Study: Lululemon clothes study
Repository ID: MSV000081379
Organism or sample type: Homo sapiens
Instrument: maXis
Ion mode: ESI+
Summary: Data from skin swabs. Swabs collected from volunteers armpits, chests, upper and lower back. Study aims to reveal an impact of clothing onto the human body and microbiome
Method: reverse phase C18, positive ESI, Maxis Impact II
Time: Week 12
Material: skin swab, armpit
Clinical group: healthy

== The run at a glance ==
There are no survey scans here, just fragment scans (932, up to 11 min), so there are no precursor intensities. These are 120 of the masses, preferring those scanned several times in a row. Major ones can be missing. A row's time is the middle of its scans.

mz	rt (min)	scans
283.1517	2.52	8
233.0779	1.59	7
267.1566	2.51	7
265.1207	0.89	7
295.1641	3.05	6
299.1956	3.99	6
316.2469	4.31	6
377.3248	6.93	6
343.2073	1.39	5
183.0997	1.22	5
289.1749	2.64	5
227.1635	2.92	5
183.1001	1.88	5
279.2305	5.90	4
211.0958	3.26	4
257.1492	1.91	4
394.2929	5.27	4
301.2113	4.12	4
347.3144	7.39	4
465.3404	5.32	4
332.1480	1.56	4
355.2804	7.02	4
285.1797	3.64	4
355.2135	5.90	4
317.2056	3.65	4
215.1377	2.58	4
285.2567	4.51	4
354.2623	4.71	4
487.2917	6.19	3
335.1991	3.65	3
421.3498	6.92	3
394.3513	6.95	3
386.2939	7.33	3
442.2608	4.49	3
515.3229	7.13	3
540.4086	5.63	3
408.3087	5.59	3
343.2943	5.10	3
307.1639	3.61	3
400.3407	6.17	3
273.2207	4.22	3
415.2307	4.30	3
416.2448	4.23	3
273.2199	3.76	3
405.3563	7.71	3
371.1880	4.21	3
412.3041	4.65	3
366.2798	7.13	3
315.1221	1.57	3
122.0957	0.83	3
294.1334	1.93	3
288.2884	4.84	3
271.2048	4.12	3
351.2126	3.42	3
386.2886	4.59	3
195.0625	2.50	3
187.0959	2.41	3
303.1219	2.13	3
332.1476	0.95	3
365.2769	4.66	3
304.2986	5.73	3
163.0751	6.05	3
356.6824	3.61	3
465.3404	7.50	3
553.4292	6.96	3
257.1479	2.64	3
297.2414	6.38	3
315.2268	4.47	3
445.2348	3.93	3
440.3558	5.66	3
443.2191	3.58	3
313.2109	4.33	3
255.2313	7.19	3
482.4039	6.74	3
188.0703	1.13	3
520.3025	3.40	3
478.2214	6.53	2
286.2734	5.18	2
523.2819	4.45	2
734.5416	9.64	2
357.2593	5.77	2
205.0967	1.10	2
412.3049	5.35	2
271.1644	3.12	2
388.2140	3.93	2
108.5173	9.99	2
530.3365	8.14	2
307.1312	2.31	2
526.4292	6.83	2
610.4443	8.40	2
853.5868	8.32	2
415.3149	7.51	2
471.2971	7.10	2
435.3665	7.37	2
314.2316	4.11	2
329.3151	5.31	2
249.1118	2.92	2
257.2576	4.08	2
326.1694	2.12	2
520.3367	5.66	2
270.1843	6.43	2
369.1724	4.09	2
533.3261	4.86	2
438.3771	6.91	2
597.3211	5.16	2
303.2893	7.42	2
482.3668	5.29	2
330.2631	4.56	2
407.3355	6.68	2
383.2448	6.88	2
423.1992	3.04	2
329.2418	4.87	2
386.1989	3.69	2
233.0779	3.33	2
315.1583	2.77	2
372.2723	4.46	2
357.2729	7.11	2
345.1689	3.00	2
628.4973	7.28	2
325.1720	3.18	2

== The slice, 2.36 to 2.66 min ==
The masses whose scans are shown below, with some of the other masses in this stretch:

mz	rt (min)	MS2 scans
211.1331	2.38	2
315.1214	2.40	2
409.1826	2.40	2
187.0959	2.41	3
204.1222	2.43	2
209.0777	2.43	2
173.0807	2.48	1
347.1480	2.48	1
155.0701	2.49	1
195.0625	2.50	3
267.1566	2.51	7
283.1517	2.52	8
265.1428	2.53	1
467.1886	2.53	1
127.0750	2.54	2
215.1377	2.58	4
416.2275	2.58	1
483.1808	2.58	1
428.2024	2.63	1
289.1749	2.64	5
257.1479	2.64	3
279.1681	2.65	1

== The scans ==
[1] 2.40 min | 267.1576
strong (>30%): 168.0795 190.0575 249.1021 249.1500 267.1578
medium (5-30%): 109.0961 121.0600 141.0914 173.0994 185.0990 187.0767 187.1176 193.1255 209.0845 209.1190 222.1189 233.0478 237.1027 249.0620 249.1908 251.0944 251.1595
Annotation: Best ion formula, uncertain: C15H23O4+. A better scan would help confirm this. Much of the strong signal is not assigned to this ion.

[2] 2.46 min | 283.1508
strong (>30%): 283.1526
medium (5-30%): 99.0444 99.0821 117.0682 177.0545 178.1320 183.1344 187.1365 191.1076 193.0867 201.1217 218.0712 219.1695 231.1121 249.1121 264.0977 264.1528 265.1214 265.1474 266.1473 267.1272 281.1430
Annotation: Best ion formula, uncertain: C15H23O5+. A better scan would help confirm this. Much of the strong signal is not assigned to this ion.

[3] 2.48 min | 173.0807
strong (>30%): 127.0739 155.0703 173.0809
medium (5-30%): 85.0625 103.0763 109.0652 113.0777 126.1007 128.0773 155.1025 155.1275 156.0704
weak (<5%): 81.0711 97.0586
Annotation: C8H13O4+; most likely C8H12O4 as [M+H]+. No structure assigned. A better scan would help confirm this. Confidence 0.87.
Peak formulas, by exact mass: m/z 173.0809 C8H13O4+ (precursor); m/z 155.0703 C8H11O3+ (loss of H2O); m/z 127.0739 C7H11O2+ (loss of CH2O2); m/z 109.0652 C7H9O+ (loss of CH2O2 + H2O); m/z 103.0763 C5H11O2+ (loss of C3H2O2); m/z 81.0711 C6H9+ (loss of C2H4O4)

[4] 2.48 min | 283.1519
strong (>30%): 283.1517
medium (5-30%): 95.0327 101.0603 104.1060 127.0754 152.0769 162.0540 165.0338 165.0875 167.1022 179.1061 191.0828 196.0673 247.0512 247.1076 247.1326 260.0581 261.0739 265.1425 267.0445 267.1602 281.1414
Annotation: Best ion formula, uncertain: C15H23O5+. A better scan would help confirm this.

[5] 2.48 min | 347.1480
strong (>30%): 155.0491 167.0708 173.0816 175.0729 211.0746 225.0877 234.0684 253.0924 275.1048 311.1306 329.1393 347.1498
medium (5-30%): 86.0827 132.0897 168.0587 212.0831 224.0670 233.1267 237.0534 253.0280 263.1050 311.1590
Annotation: Best ion formula, uncertain: C19H23O6+. Confidence 0.53.
Peak formulas, by exact mass: m/z 347.1498 C19H23O6+ (precursor); m/z 329.1393 C19H21O5+ (loss of H2O); m/z 311.1306 C19H19O4+ (loss of 2 H2O); m/z 275.1048 C19H15O2+; m/z 263.1050 C18H15O2+; m/z 211.0746 C14H11O2+ (loss of C5H12O4); m/z 173.0816 C8H13O4+ (loss of C11H10O2); m/z 167.0708 C9H11O3+ (loss of C10H12O3); m/z 155.0491 C11H7O+ (loss of C8H16O5)

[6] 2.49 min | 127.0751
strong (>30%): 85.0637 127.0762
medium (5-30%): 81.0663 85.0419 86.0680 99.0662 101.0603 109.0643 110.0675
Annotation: C7H11O2+; most likely C7H10O2 as [M+H]+. No structure assigned. Confidence 0.72.
Peak formulas, by exact mass: m/z 127.0762 C7H11O2+ (precursor); m/z 109.0643 C7H9O+ (loss of H2O); m/z 101.0603 C5H9O2+ (loss of C2H2); m/z 85.0637 C5H9O+ (loss of C2H2O)
Structure candidates for C7H10O2 [M+H]+, most likely first: 5-methylhex-4-ene-2,3-dione, CC(=O)C(=O)C=C(C)C: 13%; 3-methylhex-3-ene-2,5-dione, CC(=O)C=C(C)C(C)=O: 4%; none of these: 83%

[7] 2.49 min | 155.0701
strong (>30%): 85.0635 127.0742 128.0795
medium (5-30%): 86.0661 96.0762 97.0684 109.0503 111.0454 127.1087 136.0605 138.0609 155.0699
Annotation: Elutes with scan 3, and together they fit one molecule, C8H12O4, as [M+H]+ there and [M+H-H2O]+ here. The ion is then C8H11O3+.
Peak formulas, by exact mass: m/z 155.0699 C8H11O3+ (precursor); m/z 127.0742 C7H11O2+ (loss of CO); m/z 111.0454 C6H7O2+ (loss of C2H4O); m/z 85.0635 C5H9O+ (loss of C3H2O2)

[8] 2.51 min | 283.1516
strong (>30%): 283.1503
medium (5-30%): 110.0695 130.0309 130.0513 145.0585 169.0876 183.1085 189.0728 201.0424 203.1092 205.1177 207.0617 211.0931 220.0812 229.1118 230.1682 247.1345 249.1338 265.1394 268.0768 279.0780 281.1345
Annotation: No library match. Formula: undetermined. Precursor loses H2O to 265.1394.

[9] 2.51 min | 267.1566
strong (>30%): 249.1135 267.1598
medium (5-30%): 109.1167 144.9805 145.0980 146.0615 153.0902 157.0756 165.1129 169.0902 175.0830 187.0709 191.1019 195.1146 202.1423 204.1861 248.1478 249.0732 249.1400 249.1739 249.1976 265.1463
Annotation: Best ion formula, uncertain: C15H23O4+. A better scan would help confirm this. Much of the strong signal is not assigned to this ion.

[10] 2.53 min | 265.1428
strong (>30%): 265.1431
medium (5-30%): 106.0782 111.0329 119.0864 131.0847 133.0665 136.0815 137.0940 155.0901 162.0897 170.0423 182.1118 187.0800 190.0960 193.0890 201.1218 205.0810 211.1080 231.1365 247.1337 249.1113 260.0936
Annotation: Best ion formula, uncertain: C15H21O4+.

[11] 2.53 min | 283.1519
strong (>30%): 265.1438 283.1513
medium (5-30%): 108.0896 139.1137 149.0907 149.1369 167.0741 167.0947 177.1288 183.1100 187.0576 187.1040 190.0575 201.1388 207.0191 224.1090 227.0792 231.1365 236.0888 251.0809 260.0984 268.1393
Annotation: Best ion formula, uncertain: C15H23O5+. A better scan would help confirm this. Much of the strong signal is not assigned to this ion.

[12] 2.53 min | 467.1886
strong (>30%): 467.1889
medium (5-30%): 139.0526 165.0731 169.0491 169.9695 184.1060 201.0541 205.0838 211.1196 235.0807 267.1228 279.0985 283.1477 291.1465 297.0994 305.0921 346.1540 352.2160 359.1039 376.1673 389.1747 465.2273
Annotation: Best ion formula, uncertain: C21H32NaO10+. Another ion of the same compound would help confirm this. Confidence 0.87.
Peak formulas, by exact mass: m/z 467.1889 C21H32NaO10+ (precursor); m/z 297.0994 C14H17O7+ (loss of C7H15NaO3); m/z 291.1465 C13H23O7+ (loss of C8H9NaO3); m/z 279.0985 C18H15O3+; m/z 211.1196 C8H19O6+

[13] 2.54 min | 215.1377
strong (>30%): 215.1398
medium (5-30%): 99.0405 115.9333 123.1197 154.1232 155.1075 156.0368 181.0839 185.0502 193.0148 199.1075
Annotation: Ion formula C10H19N2O3+; adduct and structure open. A better scan would help confirm this.

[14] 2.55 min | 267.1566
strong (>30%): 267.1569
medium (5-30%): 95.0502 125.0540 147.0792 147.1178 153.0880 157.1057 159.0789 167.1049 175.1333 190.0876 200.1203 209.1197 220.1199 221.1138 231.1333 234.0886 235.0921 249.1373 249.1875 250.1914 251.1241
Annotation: Best ion formula, uncertain: C15H23O4+. A better scan would help confirm this.

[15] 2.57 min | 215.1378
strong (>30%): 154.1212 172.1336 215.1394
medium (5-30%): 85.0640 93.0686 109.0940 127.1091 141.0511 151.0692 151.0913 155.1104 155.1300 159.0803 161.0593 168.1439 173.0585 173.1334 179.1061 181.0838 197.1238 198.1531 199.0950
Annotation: Ion formula C10H19N2O3+; adduct and structure open. A better scan would help confirm this. Much of the strong signal is not assigned to this ion.

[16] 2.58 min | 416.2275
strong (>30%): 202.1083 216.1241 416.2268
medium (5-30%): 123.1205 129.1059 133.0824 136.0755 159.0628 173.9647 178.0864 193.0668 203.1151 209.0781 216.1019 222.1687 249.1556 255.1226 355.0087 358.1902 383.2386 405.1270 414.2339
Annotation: C20H34NO8+; most likely C20H33NO8 as [M+H]+. No structure assigned. A better scan would help confirm this. Confidence 0.92.
Peak formulas, by exact mass: m/z 416.2268 C20H34NO8+ (precursor); m/z 358.1902 C17H28NO7+ (loss of C3H6O); m/z 255.1226 C13H19O5+ (loss of C7H15NO3); m/z 222.1687 C10H24NO4+ (loss of C10H10O4); m/z 216.1241 C10H18NO4+; m/z 216.1019 C13H14NO2+; m/z 202.1083 C9H16NO4+; m/z 193.0668 C14H9O+; m/z 178.0864 C10H12NO2+; m/z 136.0755 C8H10NO+
Structure candidates for C20H33NO8 [M+H]+, most likely first: COC(=O)CCC(=O)OCCN1C(C)(C)CC(OC(=O)CCC(=O)O)CC1(C)C (in silico): 16%; none of these: 84%

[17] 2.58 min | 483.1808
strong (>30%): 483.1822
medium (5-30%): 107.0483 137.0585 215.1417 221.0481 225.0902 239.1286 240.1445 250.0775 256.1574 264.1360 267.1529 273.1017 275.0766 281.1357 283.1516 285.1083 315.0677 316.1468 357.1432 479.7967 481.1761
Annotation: C21H32NaO11+; most likely C21H32O11 as [M+Na]+. No structure assigned. Another ion of the same compound would help confirm this. Confidence 0.79.
Peak formulas, by exact mass: m/z 483.1822 C21H32NaO11+ (precursor); m/z 357.1432 C13H25O11+ (loss of C8H7Na); m/z 285.1083 C15H18NaO4+ (loss of C6H14O7); m/z 239.1286 C13H19O4+

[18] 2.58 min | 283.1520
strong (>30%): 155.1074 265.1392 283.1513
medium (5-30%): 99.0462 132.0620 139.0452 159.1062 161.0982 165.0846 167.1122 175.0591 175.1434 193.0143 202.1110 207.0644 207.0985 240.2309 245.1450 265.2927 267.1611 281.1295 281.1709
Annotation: Best ion formula, uncertain: C15H23O5+. A better scan would help confirm this. Much of the strong signal is not assigned to this ion.

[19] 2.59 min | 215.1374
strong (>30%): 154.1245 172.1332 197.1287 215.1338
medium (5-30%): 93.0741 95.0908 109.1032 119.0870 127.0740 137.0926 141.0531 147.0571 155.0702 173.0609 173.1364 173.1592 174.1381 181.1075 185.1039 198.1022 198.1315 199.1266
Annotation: C10H19N2O3+; most likely C10H18N2O3 as [M+H]+. No structure assigned. Confidence 0.93.
Peak formulas, by exact mass: m/z 197.1287 C10H17N2O2+ (loss of H2O); m/z 172.1332 C9H18NO2+ (loss of HNCO); m/z 155.0702 C8H11O3+ (loss of C2H8N2); m/z 154.1245 C9H16NO+ (loss of CH3NO2); m/z 141.0531 C7H9O3+ (loss of C3H10N2); m/z 137.0926 C4H13N2O3+ (loss of C6H6); m/z 127.0740 C7H11O2+ (loss of C3H8N2O); m/z 119.0870 C9H11+
Structure candidates for C10H18N2O3 [M+H]+, most likely first: Dethiobiotin, CC1NC(=O)NC1CCCCCC(=O)O: 37%; 2-[1-[(carbamoylamino)methyl]cyclohexyl]acetic acid, NC(=O)NCC1(CC(=O)O)CCCCC1: 16%; none of these: 47%

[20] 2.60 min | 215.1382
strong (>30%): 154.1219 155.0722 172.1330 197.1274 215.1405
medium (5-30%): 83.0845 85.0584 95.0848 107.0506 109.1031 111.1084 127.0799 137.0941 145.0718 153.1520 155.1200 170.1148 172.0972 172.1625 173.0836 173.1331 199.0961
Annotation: [M+H]+ of C10H18N2O3; best candidate, uncertain: Dethiobiotin, CC1NC(=O)NC1CCCCCC(=O)O. Confidence 0.61.
Peak formulas, by exact mass: m/z 215.1405 C10H19N2O3+ (precursor); m/z 197.1274 C10H17N2O2+ (loss of H2O); m/z 172.1330 C9H18NO2+ (loss of HNCO); m/z 172.0972 C8H14NO3+ (loss of C2H5N); m/z 155.0722 C8H11O3+ (loss of C2H8N2); m/z 154.1219 C9H16NO+ (loss of CH3NO2); m/z 109.1031 C8H13+ (loss of C2H6N2O3); m/z 107.0506 C7H7O+; m/z 95.0848 C7H11+ (loss of C3H8N2O3); m/z 83.0845 C6H11+ (loss of C4H8N2O3)
Structure candidates for C10H18N2O3 [M+H]+, most likely first: Dethiobiotin, CC1NC(=O)NC1CCCCCC(=O)O: 61%; none of these: 39%

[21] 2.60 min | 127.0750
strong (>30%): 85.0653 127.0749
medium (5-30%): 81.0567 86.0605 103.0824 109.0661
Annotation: C7H11O2+; most likely C7H10O2 as [M+H]+. No structure assigned. Confidence 0.90.
Peak formulas, by exact mass: m/z 127.0749 C7H11O2+ (precursor); m/z 109.0661 C7H9O+ (loss of H2O); m/z 85.0653 C5H9O+ (loss of C2H2O)
Structure candidates for C7H10O2 [M+H]+, most likely first: 2-methylbuta-1,3-dienyl acetate, C=CC(C)=COC(C)=O: 7%; 4-methyl-7-oxabicyclo[2.2.1]heptan-2-one, CC12CCC(O1)C(=O)C2: 4%; [(1E,3E)-penta-1,3-dienyl] acetate, CC=CC=COC(C)=O: 4%; 3E-Hepten-2,5-dione, CCC(=O)C=CC(C)=O: 3%; none of these: 82%

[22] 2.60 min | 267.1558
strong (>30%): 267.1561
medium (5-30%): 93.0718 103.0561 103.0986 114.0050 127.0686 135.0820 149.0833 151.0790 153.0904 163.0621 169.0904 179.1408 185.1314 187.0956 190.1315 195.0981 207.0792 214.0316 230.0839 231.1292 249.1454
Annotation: Best ion formula, uncertain: C15H23O4+. A better scan would help confirm this.

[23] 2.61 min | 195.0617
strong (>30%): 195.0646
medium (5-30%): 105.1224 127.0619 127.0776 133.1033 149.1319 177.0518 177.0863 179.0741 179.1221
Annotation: Appears at about the same time as scan 3, and together they fit one molecule, C8H12O4, as [M+H]+ there and [M+Na]+ here. That would make the ion C8H12NaO4+.

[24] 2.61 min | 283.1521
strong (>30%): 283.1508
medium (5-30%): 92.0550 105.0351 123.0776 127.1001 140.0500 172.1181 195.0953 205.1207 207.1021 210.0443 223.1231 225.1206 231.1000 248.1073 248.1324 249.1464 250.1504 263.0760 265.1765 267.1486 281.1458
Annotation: Best ion formula, uncertain: C15H23O5+. A better scan would help confirm this. Much of the strong signal is not assigned to this ion.

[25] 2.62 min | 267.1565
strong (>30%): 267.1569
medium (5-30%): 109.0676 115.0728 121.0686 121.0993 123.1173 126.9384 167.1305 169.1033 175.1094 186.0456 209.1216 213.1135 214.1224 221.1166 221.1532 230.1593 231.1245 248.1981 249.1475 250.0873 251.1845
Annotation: Best ion formula, uncertain: C15H23O4+. A better scan would help confirm this.

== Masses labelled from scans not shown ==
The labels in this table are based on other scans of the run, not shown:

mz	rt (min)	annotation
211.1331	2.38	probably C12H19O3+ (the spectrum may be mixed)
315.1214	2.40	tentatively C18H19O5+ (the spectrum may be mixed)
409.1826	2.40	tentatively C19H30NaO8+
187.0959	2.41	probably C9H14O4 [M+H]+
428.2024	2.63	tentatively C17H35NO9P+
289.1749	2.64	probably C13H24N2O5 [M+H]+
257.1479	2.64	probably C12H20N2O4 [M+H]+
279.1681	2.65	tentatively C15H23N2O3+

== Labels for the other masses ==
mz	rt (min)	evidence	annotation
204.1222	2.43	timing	probably [M+NH4]+ of the molecule that gives 187.0959 (C9H14O4)
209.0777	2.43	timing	probably [M+Na]+ of the molecule that gives 187.0959 (C9H14O4)
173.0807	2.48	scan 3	probably C8H12O4 [M+H]+
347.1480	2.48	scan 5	tentatively C19H23O6+
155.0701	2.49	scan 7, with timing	probably [M+H-H2O]+ of the molecule that gives 173.0807 (C8H12O4)
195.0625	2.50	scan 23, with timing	probably [M+Na]+ of the molecule that gives 173.0807 (C8H12O4)
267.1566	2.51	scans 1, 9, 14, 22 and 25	tentatively C15H23O4+ (the spectrum may be mixed)
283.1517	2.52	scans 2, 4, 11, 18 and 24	tentatively C15H23O5+ (the spectrum may be mixed)
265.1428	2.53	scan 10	tentatively C15H21O4+
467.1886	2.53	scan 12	tentatively C21H32NaO10+
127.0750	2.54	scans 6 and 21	probably C7H10O2 [M+H]+
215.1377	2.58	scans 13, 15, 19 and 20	tentatively Dethiobiotin, C10H18N2O3 [M+H]+
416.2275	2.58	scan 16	probably C20H33NO8 [M+H]+
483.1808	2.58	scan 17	probably C21H32O11 [M+Na]+

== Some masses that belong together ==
- At 2.41 min, 3 masses probably come from one molecule, C9H14O4: 187.0959 [M+H]+, 209.0777 [M+Na]+ and 204.1222 [M+NH4]+.
- At 2.48 min, 3 masses probably come from one molecule, C8H12O4: 173.0807 [M+H]+, 195.0625 [M+Na]+ and 155.0701 [M+H-H2O]+.